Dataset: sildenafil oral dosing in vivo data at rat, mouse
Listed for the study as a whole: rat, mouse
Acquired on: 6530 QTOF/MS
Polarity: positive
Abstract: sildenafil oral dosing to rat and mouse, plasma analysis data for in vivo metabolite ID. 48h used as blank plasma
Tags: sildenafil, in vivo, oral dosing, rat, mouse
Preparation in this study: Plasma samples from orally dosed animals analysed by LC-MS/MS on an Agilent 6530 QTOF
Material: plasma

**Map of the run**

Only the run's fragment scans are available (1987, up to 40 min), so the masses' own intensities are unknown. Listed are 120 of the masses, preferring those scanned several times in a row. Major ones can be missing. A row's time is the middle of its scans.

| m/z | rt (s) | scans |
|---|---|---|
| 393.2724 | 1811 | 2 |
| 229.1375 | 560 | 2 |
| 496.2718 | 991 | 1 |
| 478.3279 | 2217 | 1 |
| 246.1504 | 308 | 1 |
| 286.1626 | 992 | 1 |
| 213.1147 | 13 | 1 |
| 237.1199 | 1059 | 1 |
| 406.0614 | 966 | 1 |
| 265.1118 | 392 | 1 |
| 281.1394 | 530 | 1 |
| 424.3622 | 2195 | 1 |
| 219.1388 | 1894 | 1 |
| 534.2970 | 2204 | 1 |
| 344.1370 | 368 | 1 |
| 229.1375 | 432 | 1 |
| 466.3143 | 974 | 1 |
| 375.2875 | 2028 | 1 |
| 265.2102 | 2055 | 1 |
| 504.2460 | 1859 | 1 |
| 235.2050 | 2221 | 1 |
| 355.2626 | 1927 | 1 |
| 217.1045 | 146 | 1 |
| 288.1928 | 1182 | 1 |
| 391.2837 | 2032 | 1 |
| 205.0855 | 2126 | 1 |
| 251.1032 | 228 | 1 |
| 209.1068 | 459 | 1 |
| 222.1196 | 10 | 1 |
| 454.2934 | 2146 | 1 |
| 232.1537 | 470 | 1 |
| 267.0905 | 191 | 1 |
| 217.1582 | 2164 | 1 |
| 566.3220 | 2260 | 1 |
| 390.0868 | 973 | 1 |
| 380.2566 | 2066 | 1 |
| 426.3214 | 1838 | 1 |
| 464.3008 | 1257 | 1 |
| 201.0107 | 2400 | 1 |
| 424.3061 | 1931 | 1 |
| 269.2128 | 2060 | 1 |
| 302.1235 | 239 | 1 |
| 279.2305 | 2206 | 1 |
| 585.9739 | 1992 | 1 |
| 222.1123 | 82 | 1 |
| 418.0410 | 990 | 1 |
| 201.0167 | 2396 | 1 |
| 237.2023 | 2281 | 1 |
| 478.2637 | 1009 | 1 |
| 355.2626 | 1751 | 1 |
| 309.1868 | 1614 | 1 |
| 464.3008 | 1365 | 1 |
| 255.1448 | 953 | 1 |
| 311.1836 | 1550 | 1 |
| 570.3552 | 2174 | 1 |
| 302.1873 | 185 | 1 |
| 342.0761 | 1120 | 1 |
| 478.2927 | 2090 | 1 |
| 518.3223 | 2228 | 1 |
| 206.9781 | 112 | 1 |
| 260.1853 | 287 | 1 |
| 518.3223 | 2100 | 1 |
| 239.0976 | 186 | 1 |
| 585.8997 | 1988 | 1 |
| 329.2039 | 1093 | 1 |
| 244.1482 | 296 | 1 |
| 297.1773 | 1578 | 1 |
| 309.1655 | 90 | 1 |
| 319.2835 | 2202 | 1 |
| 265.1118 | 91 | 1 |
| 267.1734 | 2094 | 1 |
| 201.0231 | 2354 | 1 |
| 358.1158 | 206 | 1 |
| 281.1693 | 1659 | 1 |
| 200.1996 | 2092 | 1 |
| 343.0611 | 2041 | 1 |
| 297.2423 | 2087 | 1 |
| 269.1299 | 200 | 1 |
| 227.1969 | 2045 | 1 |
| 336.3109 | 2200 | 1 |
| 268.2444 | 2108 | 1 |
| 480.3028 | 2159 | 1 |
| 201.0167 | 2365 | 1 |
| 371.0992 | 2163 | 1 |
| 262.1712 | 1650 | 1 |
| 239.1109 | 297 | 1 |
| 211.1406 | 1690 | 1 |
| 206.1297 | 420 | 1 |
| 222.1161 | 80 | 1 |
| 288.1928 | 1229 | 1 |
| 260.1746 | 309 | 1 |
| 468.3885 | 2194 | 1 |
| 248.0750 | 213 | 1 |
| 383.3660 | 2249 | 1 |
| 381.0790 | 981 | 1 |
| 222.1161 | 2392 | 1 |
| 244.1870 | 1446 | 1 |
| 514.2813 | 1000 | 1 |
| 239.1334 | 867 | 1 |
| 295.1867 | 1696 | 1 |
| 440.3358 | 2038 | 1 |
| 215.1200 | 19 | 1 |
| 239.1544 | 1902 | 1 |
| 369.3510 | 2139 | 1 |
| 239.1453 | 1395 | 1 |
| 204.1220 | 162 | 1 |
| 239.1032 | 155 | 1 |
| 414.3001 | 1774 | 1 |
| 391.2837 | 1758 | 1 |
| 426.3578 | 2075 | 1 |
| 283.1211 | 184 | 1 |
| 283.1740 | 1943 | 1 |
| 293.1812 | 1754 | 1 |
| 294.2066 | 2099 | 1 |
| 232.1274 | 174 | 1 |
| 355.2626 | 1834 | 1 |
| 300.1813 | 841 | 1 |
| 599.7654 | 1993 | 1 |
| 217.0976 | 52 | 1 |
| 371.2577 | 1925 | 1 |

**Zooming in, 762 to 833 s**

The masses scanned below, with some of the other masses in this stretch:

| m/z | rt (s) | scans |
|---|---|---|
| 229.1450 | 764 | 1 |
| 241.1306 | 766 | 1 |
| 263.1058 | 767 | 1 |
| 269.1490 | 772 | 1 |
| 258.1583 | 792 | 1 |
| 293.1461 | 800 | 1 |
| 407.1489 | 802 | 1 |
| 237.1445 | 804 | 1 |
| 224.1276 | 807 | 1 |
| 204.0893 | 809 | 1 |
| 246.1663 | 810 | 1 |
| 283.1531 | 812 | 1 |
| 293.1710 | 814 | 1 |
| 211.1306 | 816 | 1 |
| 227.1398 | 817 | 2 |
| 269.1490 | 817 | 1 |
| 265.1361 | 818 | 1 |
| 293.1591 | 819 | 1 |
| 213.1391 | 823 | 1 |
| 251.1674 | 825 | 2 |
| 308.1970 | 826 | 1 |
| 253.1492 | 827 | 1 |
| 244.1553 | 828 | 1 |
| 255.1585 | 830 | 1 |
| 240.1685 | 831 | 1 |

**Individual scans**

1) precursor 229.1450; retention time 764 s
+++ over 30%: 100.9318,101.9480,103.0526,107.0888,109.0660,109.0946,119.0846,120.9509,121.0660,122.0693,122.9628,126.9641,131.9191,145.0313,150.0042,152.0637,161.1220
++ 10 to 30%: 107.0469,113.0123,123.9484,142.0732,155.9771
Not annotated.

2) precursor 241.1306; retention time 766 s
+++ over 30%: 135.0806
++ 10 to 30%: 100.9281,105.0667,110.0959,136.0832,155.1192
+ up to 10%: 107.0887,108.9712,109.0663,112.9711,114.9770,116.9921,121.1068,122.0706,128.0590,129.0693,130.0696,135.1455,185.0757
Small ions: 135.0806 C9H11O+, 129.0693 C10H9+, 122.0706 C6H8N3+, 110.0959 C7H12N+.

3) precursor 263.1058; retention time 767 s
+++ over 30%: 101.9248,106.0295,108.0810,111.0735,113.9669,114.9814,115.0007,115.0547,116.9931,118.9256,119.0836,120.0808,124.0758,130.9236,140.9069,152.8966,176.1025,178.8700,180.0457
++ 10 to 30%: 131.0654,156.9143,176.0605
Small ions: 124.0758 C7H10NO+, 120.0808 C8H10N+, 115.0547 C9H7+, 108.0810 C7H10N+.

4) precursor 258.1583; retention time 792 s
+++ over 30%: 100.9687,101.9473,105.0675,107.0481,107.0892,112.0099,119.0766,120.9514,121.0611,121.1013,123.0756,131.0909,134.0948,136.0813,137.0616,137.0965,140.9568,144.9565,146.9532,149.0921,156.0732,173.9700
Small ions: 137.0965 C9H13O+, 121.1013 C9H13+.

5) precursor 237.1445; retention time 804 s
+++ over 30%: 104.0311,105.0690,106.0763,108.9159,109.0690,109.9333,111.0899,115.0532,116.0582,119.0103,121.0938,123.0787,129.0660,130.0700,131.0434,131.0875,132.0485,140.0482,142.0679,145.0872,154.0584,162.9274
Unassigned.

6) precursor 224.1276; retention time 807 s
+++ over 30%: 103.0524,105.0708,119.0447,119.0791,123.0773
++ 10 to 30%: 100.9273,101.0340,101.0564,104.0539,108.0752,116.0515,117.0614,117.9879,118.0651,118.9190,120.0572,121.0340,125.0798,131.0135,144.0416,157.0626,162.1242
Tentative composition C12H18NO3+. Some main peaks are unassigned, so the spectrum may be mixed.

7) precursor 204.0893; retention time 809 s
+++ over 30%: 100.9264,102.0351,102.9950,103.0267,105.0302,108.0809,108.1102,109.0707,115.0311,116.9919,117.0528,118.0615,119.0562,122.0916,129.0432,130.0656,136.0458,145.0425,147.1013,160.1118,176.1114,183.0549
Small ions: 130.0656 C9H8N+, 108.0809 C7H10N+.

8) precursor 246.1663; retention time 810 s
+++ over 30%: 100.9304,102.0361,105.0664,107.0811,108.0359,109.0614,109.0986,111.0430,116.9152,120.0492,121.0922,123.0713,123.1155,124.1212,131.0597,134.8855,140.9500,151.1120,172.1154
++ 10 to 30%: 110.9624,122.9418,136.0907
Unknown.

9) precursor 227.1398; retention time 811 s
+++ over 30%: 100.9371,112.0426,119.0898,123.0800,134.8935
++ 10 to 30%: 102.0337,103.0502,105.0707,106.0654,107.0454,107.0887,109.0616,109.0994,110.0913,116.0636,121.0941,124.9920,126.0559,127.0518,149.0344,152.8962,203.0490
Small ions: 106.0654 C7H8N+, 103.0502 C3H7N2O2+.

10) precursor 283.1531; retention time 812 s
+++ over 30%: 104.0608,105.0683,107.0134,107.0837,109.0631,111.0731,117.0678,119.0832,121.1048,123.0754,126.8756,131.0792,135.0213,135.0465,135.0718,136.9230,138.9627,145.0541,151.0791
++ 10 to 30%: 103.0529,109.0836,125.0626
Tentative composition C15H23O5+. Some main peaks are unassigned, so the spectrum may be mixed.

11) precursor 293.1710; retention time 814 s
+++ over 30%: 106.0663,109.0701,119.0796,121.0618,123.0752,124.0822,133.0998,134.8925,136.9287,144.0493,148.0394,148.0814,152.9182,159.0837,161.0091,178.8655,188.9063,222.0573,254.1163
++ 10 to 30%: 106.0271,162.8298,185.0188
Not annotated.

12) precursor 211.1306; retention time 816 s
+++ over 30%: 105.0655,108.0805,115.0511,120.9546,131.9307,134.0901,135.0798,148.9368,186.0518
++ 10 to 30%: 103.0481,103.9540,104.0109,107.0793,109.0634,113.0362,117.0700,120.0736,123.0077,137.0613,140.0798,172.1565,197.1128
Not annotated.

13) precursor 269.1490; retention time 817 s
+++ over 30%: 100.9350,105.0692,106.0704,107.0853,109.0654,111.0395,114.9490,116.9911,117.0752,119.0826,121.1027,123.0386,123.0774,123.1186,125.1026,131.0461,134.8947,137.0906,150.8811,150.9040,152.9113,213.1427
Small ions: 109.0654 C7H9O+, 107.0853 C8H11+, 105.0692 C8H9+.

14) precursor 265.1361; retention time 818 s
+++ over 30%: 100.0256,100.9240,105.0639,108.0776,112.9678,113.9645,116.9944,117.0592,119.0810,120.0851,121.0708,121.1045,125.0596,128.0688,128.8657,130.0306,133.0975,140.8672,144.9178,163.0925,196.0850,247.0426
Not annotated.

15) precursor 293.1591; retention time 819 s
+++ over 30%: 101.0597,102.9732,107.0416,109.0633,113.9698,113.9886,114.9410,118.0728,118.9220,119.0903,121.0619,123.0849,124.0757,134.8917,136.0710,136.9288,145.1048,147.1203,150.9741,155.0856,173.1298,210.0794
Small ions: 124.0757 C7H10NO+, 101.0597 C5H9O2+.

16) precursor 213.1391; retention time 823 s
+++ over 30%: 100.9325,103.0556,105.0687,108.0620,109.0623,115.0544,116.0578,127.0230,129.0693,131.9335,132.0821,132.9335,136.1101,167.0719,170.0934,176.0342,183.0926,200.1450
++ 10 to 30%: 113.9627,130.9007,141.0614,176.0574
Small ions: 129.0693 C10H9+, 115.0544 C9H7+, 105.0687 C8H9+.

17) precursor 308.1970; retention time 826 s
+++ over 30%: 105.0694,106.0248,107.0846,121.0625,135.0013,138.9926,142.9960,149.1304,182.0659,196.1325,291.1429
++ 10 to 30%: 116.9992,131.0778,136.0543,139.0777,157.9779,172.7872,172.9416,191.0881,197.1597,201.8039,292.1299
Tentative composition C16H26N3O3+. Some main peaks are unassigned, so the spectrum may be mixed.

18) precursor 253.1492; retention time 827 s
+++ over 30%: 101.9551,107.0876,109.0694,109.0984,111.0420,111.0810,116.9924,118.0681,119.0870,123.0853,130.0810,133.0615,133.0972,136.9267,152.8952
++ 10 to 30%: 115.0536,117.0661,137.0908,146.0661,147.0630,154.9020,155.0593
No annotation.

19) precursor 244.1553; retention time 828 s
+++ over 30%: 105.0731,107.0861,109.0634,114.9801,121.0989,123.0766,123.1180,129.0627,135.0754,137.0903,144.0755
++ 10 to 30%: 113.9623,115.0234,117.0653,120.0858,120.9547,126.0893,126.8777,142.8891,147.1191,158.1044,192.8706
Tentative composition C12H22NO4+. This scan alone may not settle the call. Some main peaks are unassigned, so the spectrum may be mixed.

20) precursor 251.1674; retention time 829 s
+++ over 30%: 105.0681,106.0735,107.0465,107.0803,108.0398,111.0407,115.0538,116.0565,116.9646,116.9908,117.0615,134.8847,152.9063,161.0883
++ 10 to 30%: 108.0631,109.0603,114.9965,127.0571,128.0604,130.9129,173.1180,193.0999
No confident match or formula.

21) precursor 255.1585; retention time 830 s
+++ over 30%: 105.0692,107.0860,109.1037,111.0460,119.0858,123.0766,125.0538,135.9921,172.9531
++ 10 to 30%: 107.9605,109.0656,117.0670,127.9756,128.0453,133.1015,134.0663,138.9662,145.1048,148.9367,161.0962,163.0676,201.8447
Tentative composition C14H23O4+. Some main peaks are unassigned, so the spectrum may be mixed.

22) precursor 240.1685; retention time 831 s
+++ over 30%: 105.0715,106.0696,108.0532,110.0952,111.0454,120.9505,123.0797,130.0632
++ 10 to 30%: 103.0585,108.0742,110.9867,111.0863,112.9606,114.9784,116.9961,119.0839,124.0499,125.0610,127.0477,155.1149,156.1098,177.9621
Small ions: 124.0499 C5H6N3O+.

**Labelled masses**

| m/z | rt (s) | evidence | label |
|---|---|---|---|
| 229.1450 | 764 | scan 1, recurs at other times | no label (perhaps background, or a peak's tail) |
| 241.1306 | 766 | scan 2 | no label |
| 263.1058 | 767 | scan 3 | no label |
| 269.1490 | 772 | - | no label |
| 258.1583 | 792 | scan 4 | no label |
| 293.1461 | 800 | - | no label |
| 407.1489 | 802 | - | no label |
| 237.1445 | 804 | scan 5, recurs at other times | no label (perhaps background, or a peak's tail) |
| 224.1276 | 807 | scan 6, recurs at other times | tentatively C12H18NO3+ (the spectrum may be mixed) (perhaps background, or a peak's tail) |
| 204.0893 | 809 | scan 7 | no label |
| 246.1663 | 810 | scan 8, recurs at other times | no label (perhaps background, or a peak's tail) |
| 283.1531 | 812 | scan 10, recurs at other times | tentatively C15H23O5+ (the spectrum may be mixed) (perhaps background, or a peak's tail) |
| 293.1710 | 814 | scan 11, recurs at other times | no label (perhaps background, or a peak's tail) |
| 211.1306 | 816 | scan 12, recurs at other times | no label (perhaps background, or a peak's tail) |
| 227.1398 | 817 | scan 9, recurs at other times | no label (perhaps background, or a peak's tail) |
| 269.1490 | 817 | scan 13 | no label |
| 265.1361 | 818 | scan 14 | no label |
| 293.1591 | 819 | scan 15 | no label |
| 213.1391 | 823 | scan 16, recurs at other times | no label (perhaps background, or a peak's tail) |
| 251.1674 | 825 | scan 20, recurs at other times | no label (perhaps background, or a peak's tail) |
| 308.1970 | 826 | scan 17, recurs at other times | tentatively C16H26N3O3+ (the spectrum may be mixed) (perhaps background, or a peak's tail) |
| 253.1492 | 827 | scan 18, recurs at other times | no label (perhaps background, or a peak's tail) |
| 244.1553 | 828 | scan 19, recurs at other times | tentatively C12H22NO4+ (the spectrum may be mixed) (perhaps background, or a peak's tail) |
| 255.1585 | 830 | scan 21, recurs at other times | tentatively C14H23O4+ (the spectrum may be mixed) (perhaps background, or a peak's tail) |
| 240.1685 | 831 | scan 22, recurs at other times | no label (perhaps background, or a peak's tail) |